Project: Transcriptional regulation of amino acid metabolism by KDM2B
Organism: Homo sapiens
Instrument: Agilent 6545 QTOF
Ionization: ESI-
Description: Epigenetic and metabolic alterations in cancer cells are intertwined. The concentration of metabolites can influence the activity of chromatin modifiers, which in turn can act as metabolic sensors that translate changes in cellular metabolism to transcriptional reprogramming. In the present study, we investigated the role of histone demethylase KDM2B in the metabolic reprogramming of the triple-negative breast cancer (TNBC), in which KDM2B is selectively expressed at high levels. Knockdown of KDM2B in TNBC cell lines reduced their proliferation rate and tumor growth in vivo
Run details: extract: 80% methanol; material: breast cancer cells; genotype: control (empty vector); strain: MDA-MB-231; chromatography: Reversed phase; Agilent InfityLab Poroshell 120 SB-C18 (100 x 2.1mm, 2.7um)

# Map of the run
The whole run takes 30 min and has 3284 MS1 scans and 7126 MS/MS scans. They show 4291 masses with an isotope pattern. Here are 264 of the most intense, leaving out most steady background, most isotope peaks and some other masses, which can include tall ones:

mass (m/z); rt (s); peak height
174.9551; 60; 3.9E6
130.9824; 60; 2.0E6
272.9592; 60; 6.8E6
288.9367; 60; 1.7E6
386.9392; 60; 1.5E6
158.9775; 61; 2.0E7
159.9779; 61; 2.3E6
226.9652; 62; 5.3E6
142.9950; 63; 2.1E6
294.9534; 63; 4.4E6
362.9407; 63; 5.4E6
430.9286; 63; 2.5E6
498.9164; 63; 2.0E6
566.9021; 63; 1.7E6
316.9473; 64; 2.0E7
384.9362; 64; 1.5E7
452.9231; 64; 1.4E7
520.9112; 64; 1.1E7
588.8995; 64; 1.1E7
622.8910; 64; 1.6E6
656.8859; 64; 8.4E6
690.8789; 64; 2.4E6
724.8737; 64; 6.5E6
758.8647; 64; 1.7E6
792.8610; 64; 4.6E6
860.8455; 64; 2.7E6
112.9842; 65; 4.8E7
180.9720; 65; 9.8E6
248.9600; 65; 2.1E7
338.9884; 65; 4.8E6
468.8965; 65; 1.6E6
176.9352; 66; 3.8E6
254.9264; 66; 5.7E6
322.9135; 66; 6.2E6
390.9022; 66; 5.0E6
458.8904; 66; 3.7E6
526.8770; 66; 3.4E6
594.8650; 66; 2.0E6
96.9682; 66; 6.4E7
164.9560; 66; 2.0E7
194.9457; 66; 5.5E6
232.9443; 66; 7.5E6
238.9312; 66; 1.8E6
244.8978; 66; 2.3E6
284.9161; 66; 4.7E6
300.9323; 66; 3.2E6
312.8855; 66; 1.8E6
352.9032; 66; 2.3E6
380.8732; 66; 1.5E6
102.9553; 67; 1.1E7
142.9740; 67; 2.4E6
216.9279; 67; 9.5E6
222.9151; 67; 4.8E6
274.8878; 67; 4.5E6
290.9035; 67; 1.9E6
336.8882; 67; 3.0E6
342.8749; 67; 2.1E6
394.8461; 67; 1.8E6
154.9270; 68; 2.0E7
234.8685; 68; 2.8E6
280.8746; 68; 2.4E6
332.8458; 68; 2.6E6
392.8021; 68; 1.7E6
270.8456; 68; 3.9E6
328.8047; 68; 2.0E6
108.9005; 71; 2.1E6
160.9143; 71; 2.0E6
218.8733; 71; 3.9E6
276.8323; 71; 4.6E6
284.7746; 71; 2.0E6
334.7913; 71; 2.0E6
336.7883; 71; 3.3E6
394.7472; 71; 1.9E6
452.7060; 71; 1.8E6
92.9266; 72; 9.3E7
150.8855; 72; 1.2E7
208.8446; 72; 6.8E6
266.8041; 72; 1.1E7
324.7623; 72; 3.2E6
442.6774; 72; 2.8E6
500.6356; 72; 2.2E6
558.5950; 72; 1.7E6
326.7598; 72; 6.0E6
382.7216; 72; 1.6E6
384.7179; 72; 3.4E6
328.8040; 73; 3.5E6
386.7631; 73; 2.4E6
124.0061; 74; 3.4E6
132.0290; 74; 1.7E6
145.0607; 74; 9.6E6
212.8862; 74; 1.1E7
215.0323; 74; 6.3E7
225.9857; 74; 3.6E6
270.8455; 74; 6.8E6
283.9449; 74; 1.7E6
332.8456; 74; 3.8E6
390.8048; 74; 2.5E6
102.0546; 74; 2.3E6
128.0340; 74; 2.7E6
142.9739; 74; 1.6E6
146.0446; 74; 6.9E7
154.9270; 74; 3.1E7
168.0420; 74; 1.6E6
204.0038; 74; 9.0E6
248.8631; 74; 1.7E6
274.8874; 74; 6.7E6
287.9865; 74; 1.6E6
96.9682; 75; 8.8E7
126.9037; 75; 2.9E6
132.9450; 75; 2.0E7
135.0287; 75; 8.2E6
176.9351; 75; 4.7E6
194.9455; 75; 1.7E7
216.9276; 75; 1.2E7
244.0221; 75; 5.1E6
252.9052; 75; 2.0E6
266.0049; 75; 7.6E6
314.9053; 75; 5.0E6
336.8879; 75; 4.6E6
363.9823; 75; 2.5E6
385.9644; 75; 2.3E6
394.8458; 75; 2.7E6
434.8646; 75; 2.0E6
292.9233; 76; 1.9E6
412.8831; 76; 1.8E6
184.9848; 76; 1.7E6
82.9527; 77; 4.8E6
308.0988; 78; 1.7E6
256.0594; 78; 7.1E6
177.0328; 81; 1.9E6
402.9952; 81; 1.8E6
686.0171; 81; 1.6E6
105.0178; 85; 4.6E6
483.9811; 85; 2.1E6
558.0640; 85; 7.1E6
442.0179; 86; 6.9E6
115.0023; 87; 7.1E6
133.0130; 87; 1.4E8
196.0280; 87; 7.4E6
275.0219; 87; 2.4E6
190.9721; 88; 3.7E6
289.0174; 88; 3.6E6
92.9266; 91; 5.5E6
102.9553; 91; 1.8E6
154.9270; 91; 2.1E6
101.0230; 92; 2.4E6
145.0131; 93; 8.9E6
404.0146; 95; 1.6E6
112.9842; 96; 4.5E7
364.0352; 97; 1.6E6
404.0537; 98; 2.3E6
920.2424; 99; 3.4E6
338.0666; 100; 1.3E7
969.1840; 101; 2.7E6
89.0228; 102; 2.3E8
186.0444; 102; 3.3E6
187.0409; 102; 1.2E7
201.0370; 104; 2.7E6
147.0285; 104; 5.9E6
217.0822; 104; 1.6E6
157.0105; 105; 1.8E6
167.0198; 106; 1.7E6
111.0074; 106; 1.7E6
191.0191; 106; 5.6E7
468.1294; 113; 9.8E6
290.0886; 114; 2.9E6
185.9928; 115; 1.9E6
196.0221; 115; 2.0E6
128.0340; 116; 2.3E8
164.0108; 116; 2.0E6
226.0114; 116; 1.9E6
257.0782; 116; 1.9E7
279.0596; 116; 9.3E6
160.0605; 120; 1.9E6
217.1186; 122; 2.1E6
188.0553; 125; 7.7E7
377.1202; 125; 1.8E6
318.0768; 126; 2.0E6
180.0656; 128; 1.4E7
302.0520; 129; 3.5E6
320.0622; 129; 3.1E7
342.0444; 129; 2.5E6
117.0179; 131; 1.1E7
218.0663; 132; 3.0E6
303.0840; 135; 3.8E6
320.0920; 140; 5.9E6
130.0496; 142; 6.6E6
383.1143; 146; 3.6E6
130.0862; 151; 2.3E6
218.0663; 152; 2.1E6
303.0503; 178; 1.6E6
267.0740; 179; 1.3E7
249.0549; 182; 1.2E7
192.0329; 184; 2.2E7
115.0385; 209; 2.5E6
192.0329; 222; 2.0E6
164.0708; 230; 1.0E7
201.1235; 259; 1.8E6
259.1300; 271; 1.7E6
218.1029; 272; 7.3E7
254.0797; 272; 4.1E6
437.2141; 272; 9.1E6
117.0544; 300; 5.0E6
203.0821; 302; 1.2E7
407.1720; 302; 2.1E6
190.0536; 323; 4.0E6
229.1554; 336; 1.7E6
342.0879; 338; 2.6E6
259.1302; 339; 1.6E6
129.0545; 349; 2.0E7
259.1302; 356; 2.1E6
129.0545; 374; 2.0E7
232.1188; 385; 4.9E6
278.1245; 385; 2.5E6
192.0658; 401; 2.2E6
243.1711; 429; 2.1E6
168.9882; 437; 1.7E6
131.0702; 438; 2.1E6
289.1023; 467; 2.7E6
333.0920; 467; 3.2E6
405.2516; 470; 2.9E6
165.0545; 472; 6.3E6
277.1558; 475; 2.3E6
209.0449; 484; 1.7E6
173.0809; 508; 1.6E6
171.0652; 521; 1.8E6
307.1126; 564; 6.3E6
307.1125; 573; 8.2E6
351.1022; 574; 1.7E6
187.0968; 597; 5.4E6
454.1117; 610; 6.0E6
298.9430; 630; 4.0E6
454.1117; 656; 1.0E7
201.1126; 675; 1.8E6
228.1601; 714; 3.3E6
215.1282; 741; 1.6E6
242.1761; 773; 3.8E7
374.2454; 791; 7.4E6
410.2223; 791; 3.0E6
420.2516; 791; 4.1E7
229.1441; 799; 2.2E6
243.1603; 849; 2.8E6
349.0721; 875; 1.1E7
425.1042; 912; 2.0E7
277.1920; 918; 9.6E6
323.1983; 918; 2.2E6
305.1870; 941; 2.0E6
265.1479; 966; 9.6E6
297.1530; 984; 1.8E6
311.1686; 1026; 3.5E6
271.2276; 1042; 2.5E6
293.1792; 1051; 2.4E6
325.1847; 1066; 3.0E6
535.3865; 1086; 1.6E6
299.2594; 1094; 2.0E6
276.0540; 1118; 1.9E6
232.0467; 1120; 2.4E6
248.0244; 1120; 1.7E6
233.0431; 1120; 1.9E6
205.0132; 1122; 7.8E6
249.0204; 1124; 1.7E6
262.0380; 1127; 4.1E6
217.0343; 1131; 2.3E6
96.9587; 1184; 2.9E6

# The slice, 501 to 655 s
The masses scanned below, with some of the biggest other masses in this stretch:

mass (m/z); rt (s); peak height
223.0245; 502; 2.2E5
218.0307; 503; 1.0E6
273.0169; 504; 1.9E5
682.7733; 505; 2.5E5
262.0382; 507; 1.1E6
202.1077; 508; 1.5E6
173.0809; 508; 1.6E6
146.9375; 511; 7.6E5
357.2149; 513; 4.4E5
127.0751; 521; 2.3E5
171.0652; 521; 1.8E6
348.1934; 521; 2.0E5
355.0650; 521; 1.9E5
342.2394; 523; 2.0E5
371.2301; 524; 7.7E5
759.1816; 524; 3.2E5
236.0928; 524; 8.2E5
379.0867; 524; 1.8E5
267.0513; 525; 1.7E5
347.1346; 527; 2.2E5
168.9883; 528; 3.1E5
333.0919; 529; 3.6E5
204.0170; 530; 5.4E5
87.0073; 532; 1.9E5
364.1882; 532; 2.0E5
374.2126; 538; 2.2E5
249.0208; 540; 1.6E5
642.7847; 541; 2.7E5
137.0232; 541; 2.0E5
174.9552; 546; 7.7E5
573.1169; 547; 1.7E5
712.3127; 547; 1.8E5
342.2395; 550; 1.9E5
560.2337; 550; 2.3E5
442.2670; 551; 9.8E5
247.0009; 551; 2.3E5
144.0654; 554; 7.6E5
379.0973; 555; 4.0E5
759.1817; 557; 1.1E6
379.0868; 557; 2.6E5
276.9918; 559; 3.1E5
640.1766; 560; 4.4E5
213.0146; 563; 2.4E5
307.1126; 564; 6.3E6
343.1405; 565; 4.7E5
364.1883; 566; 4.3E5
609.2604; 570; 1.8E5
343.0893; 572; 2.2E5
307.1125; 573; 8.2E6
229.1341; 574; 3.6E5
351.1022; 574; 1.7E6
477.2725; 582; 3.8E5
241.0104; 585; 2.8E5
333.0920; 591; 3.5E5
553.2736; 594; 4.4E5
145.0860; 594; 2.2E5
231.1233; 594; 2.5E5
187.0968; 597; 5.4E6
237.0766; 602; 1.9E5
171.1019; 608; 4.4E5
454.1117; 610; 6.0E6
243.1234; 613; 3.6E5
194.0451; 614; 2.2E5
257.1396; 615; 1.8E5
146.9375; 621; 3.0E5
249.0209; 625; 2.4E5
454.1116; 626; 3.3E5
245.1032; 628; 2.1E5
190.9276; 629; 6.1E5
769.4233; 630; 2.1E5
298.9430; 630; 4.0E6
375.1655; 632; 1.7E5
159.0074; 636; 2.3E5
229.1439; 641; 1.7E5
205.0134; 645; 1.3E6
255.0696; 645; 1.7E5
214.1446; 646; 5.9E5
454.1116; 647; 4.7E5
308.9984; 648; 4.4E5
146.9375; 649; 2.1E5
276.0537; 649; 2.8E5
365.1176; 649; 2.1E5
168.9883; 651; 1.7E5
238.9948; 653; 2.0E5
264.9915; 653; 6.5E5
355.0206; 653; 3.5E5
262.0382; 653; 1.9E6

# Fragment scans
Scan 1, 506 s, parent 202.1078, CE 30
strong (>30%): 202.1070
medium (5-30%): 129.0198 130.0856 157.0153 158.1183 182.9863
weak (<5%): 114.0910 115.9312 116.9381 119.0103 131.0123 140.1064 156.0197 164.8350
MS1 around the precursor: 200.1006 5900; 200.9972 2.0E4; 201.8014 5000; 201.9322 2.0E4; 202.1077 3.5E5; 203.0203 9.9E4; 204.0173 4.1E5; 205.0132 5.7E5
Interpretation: Ion C9H16NO4-, likely [M-H]- of C9H17NO4; structure open. Likely class: Carboxylic acids and derivatives.
Fragment ions:
202.1070 C9H16NO4- (precursor)
158.1183 C8H16NO2- (CO2 lost)
140.1064 C8H14NO- (CH2O3 lost)
130.0856 C6H12NO2- (C3H4O2 lost)
114.0910 C6H12NO- (C3H4O3 lost)

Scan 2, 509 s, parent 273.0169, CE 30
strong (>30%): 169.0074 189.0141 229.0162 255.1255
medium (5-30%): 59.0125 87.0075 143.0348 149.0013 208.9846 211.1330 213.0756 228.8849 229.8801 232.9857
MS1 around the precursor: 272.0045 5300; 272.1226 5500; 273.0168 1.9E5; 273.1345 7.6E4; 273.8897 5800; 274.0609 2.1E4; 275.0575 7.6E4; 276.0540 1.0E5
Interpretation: No formula scored well. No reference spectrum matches.

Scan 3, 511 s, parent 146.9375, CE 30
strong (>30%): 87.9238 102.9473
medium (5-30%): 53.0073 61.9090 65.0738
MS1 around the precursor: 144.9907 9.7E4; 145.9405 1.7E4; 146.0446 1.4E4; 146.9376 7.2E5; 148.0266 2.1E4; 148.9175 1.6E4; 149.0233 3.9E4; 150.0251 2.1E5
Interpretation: Likely inorganic or metal-containing ion.

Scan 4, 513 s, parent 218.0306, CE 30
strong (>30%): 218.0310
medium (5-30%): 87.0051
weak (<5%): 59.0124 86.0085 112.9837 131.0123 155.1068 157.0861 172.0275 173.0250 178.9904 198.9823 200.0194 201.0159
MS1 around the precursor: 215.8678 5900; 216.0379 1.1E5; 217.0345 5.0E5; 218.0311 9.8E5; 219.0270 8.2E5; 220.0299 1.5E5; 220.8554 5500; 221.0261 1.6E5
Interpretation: Precursor loses H2O to 200.0194. No formula scored well. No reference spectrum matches.

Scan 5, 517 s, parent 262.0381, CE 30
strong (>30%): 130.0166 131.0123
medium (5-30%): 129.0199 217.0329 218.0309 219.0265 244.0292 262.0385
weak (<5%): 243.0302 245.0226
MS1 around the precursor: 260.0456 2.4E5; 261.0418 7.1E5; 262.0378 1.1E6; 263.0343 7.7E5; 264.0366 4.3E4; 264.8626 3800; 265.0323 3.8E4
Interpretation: Likely metal adduct ion.

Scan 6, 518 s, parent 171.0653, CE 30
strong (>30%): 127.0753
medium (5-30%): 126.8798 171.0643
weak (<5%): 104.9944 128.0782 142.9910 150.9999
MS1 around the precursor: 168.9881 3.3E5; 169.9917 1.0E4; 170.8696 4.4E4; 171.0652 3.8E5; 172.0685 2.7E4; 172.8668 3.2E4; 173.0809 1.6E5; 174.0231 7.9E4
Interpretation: Precursor loses CO2 to 127.0753. No formula scored well. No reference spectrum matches.

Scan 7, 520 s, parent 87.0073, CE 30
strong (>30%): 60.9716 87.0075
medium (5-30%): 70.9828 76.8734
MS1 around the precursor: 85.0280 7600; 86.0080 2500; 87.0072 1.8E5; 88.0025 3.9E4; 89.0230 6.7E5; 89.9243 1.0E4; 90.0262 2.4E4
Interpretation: Likely inorganic or metal-containing ion. This scan alone may not settle the call.

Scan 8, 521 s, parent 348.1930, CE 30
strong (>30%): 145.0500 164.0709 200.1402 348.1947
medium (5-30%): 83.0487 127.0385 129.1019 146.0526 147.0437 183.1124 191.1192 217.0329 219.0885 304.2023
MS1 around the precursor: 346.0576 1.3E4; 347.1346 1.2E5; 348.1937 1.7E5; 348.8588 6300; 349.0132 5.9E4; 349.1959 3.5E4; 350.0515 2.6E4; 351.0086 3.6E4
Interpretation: Tentative formulas, best first: C18H26N3O4- 0.84. If right, neutral C18H27N3O4, [M-H]-. Under C18H26N3O4-: peaks explained: 183.1124 C9H15N2O2-, 164.0709 C9H10NO2-, 147.0437 C9H7O2-, 145.0500 C6H9O4-, 129.1019 C6H13N2O-, 127.0385 C6H7O3-, 83.0487 C5H7O-. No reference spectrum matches.

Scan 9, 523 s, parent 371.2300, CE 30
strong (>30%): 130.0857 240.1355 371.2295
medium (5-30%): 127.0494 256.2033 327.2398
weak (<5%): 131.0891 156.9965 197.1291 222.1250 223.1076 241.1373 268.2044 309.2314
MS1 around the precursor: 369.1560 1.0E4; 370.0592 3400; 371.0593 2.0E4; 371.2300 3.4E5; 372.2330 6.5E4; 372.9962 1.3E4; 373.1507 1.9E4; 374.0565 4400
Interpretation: Tentative formulas, best first: C17H31N4O5- 0.58. If right, neutral C17H32N4O5, [M-H]-. Under C17H31N4O5-: peaks explained: 130.0857 C6H12NO2-, 127.0494 C5H7N2O2-. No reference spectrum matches.

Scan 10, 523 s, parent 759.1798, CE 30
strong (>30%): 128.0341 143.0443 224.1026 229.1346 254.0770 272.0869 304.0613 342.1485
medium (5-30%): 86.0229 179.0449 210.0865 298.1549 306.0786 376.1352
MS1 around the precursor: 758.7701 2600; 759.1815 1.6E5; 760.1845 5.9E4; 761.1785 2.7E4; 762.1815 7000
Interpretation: No formula scored well. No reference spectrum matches.

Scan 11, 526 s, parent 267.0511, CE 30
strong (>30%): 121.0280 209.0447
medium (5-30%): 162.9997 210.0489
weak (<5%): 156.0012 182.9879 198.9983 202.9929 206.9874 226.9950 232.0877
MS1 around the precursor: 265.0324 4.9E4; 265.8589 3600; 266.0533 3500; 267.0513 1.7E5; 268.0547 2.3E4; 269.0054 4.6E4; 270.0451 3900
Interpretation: Tentative formulas, best first: C12H11O7- 0.94. If right, neutral C12H12O7, [M-H]-. Under C12H11O7-: fragment formulas: 209.0447 C10H9O5-, 121.0280 C7H5O2-. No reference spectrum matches.

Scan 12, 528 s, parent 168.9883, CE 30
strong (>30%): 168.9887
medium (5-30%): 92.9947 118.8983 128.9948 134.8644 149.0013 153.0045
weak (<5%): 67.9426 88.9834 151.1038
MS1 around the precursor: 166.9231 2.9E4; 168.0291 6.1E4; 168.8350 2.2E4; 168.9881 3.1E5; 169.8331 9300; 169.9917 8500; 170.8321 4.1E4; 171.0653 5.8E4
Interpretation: Likely inorganic or metal-containing ion. This scan alone may not settle the call.

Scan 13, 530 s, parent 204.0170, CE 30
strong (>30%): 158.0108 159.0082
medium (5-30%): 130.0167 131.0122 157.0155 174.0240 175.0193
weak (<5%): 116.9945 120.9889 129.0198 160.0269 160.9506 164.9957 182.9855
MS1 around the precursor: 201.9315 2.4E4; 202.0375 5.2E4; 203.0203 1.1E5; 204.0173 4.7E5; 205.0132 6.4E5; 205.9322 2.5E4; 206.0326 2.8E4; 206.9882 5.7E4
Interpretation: Precursor loses CH2O2 to 158.0108, C2H2O3 to 130.0167. No formula scored well. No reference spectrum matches.

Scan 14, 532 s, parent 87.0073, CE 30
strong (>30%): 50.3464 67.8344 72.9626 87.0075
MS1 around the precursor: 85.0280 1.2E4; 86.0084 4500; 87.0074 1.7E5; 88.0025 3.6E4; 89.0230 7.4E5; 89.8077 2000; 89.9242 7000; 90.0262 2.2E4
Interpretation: Likely inorganic or metal-containing ion. This scan alone may not settle the call.

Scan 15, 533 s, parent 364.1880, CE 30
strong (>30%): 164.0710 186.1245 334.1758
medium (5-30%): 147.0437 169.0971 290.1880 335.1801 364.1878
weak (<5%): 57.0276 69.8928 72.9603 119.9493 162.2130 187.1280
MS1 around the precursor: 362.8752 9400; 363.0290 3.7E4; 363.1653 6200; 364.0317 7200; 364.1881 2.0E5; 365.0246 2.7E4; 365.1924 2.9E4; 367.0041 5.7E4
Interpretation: Tentatively Leu-Ser-Phe, CC(C)CC(N)C(=O)NC(CO)C(=O)NC(Cc1ccccc1)C(=O)O or a related isomer (C18H27N3O5, [M-H]-). Likely class: Polypeptides.
Fragment ions:
364.1878 C18H26N3O5- (precursor)
334.1758 C17H24N3O4- (CH2O lost)
169.0971 C8H13N2O2- (C10H13NO3 lost)
164.0710 C9H10NO2-
147.0437 C9H7O2-
Possible structures for C18H27N3O5 [M-H]- (probability):
Leu-Ser-Phe, CC(C)CC(N)C(=O)NC(CO)C(=O)NC(Cc1ccccc1)C(=O)O (0.19)
Ile-Ser-Phe, CCC(C)C(N)C(=O)NC(CO)C(=O)NC(Cc1ccccc1)C(=O)O (0.10)
other (0.71)

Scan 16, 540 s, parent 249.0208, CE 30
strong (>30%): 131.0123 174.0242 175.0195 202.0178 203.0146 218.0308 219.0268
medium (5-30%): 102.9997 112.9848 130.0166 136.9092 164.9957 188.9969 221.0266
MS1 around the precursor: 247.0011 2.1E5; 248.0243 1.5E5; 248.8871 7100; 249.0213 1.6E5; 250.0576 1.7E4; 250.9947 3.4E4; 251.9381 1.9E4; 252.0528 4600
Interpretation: Precursor loses CH2O2 to 203.0146, C2H2O3 to 175.0195. No formula scored well. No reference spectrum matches.

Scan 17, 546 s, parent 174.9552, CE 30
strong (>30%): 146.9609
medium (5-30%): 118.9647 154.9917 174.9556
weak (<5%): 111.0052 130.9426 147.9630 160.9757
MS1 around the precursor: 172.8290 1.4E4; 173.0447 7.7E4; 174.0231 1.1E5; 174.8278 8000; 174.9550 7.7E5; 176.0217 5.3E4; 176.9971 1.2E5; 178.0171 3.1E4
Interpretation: Reads as calcium adduct ion (CaC3H3O6-). This scan alone may not settle the call.

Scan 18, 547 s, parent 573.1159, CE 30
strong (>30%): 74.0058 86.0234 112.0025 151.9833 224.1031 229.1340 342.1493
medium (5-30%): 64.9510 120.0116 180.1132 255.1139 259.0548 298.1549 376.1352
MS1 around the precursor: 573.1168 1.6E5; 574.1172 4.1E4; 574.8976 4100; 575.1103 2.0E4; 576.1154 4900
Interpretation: No formula scored well. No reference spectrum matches.

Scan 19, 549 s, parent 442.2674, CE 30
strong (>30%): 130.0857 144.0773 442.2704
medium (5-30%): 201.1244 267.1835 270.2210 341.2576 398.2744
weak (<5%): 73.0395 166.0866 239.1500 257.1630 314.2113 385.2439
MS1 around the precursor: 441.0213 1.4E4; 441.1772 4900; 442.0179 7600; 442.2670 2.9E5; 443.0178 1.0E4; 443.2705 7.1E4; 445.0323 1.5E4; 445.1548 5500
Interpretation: Precursor loses CO2 to 398.2744. No formula scored well. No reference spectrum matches.

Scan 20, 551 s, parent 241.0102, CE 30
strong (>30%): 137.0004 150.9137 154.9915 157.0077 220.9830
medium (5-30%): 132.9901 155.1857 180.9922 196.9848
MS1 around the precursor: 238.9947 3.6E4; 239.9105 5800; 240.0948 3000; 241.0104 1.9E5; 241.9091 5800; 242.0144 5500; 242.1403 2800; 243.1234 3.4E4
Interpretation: Tentative composition C6H4F7O2-.
Fragment ions:
157.0077 C5H2F5- (CH2F2O2 lost)
137.0004 C5HF4-
132.9901 C2HF4O2- (C4H3F3 lost)

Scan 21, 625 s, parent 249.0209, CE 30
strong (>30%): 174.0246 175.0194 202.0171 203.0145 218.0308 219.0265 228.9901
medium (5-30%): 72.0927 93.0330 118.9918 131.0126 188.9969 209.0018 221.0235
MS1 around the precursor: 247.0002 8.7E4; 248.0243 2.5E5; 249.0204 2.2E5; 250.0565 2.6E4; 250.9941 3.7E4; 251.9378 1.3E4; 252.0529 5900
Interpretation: Precursor loses CO to 221.0235, CH2O2 to 203.0145, C2H2O3 to 175.0194. No formula scored well. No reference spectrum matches.

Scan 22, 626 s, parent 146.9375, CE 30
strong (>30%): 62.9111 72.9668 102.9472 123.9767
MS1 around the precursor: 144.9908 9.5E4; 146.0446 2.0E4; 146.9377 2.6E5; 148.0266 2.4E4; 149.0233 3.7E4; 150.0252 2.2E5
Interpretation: Likely inorganic or metal-containing ion.

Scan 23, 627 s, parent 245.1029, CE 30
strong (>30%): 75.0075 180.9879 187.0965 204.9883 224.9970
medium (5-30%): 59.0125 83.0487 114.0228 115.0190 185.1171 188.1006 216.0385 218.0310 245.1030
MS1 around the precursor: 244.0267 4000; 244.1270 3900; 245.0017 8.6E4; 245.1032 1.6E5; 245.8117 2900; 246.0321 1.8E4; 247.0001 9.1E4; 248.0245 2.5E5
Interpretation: Tentative composition C11H17O6-.
Fragment ions:
245.1030 C11H17O6- (precursor)
187.0965 C9H15O4- (C2H2O2 lost)
83.0487 C5H7O- (C6H10O5 lost)
75.0075 C2H3O3- (C9H14O3 lost)
59.0125 C2H3O2- (C9H14O4 lost)

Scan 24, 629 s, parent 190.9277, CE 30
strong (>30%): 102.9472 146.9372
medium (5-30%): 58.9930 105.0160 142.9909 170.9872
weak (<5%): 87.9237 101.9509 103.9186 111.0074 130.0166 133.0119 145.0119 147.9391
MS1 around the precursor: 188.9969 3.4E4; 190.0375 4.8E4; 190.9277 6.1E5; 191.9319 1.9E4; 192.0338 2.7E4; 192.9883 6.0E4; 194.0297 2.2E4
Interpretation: Likely inorganic or metal-containing ion.

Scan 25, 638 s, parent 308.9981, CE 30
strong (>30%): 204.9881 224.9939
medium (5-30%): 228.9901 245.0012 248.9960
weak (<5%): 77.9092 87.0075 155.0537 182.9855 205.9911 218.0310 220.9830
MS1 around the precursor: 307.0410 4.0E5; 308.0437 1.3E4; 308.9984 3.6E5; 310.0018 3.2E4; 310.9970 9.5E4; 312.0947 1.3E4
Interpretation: Tentative composition C7H5F7NaO4-. This ion alone may not settle the call.
Fragment ions:
224.9939 C6H3F5NaO2- (CH2F2O2 lost)

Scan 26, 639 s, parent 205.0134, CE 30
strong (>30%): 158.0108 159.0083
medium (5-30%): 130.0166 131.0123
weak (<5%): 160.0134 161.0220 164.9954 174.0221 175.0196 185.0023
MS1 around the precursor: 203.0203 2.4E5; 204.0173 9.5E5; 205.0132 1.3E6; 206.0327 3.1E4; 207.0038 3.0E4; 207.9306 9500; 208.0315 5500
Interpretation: Tentative composition C10H5O5-. This ion alone may not settle the call.

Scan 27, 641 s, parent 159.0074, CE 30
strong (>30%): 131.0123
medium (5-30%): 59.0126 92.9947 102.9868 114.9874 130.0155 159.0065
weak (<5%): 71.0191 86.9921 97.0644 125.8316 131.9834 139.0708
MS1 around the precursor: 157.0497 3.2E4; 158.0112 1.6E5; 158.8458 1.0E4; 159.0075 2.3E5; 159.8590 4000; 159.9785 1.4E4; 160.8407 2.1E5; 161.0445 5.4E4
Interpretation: Ion C9H3O3-, likely [M-H]- of C9H4O3; structure open.

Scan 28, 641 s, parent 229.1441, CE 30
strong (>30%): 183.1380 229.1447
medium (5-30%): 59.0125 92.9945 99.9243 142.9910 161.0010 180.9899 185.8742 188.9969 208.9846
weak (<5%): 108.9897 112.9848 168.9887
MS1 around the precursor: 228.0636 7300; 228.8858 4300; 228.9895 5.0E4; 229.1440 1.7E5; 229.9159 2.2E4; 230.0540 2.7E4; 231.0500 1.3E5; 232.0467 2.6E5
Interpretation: Precursor loses CH2O2 to 183.1380. Tentative formulas, best first: C12H21O4- 0.47. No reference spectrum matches.

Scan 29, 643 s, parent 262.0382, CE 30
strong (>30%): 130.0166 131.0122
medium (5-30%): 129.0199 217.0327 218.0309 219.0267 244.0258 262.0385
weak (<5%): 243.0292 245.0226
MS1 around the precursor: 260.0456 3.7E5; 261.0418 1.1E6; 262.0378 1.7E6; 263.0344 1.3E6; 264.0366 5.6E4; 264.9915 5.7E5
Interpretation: Likely metal adduct ion.

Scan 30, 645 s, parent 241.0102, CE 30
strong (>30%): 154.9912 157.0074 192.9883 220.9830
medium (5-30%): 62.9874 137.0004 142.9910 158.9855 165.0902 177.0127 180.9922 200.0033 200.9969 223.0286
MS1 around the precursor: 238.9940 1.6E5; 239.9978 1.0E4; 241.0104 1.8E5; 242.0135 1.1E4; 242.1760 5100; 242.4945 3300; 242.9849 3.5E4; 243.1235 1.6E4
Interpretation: Tentative composition C6H4F7O2-.
Fragment ions:
192.9883 C5F7- (CH4O2 lost)
177.0127 C5H3F6- (CHFO2 lost)
158.9855 C4F5O- (C2H4F2O lost)
157.0074 C5H2F5- (CH2F2O2 lost)
154.9912 C5F5-
142.9910 C4F5- (C2H4F2O2 lost)
137.0004 C5HF4-
62.9874 CFO2- (C5H4F6 lost)

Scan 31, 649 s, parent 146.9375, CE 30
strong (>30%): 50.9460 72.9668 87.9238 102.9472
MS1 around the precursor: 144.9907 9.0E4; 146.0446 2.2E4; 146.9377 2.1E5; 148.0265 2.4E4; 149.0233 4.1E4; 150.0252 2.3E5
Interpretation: Likely inorganic or metal-containing ion.

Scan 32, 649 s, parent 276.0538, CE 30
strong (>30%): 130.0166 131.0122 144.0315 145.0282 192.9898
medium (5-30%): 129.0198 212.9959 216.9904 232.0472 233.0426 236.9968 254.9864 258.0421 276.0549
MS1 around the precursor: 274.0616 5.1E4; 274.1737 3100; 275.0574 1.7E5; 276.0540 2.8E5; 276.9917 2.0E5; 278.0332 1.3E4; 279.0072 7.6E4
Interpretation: Tentative formulas, best first: C13H11ClN3O2- 0.13. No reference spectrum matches.

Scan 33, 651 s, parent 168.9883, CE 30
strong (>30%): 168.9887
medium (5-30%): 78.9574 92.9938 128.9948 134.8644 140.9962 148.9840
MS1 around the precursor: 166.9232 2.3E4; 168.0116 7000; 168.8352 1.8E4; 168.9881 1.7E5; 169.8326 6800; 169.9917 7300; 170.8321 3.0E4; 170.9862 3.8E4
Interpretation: Likely inorganic or metal-containing ion. This scan alone may not settle the call.

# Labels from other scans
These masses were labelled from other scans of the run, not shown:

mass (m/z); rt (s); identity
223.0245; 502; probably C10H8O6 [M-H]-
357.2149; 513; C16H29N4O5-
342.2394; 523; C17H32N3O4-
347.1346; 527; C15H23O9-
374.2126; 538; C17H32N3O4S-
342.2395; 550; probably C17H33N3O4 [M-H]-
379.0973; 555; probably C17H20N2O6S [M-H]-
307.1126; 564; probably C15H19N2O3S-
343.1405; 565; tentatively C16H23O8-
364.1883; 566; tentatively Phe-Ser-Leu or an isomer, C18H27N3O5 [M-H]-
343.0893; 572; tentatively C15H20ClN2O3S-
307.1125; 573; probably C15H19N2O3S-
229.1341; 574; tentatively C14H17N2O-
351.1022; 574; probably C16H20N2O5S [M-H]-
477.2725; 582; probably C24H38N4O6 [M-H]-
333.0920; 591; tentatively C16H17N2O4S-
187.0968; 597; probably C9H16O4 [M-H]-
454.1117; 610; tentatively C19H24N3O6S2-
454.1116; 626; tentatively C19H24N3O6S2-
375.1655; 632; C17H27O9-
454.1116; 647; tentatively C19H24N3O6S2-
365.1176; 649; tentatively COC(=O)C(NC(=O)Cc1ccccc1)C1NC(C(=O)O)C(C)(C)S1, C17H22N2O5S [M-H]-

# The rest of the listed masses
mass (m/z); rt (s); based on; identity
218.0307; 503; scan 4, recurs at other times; not assigned (perhaps background, or a peak's tail)
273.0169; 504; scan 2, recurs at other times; not assigned (perhaps background, or a peak's tail)
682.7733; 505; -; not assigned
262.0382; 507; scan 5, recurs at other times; probably a metal adduct ion (perhaps background, or a peak's tail)
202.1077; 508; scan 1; probably C9H17NO4 [M-H]-
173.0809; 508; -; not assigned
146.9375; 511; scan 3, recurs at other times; probably an inorganic or metal-containing ion (perhaps background, or a peak's tail)
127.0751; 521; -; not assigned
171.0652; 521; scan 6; not assigned
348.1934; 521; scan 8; not assigned
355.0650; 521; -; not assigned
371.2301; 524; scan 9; not assigned
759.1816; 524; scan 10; not assigned
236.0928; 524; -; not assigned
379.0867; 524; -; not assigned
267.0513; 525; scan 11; not assigned
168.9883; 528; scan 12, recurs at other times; probably an inorganic or metal-containing ion (perhaps background, or a peak's tail)
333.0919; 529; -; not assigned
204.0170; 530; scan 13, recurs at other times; not assigned (perhaps background, or a peak's tail)
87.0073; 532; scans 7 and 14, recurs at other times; probably an inorganic or metal-containing ion (perhaps background, or a peak's tail)
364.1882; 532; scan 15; tentatively Leu-Ser-Phe or an isomer, C18H27N3O5 [M-H]-
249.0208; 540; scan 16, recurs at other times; not assigned (perhaps background, or a peak's tail)
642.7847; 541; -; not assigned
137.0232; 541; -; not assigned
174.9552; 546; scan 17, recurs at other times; probably a calcium adduct ion (perhaps background, or a peak's tail)
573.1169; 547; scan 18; not assigned
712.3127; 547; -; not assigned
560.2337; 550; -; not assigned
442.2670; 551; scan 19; not assigned
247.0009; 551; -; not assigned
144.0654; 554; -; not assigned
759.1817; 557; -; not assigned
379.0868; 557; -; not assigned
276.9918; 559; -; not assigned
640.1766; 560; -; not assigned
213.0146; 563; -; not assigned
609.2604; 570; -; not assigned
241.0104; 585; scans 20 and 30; tentatively C6H4F7O2-
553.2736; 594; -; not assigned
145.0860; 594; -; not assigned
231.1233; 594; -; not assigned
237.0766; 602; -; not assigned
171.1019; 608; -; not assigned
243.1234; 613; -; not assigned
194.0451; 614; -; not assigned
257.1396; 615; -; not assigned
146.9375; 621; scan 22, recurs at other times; probably an inorganic or metal-containing ion (perhaps background, or a peak's tail)
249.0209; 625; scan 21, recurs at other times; not assigned (perhaps background, or a peak's tail)
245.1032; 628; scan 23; tentatively C11H17O6-
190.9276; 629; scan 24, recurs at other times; probably an inorganic or metal-containing ion (perhaps background, or a peak's tail)
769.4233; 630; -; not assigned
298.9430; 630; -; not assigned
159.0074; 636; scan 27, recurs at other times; probably C9H4O3 [M-H]- (perhaps background, or a peak's tail)
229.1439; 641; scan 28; not assigned
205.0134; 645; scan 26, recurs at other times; tentatively C10H5O5- (perhaps background, or a peak's tail)
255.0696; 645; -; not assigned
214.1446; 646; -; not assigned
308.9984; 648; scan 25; tentatively C7H5F7NaO4-
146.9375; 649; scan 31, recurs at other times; probably an inorganic or metal-containing ion (perhaps background, or a peak's tail)
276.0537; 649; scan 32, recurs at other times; not assigned (perhaps background, or a peak's tail)
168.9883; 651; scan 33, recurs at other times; probably an inorganic or metal-containing ion (perhaps background, or a peak's tail)
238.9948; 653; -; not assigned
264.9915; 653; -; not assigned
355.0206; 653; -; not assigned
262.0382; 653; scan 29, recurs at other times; probably a metal adduct ion (perhaps background, or a peak's tail)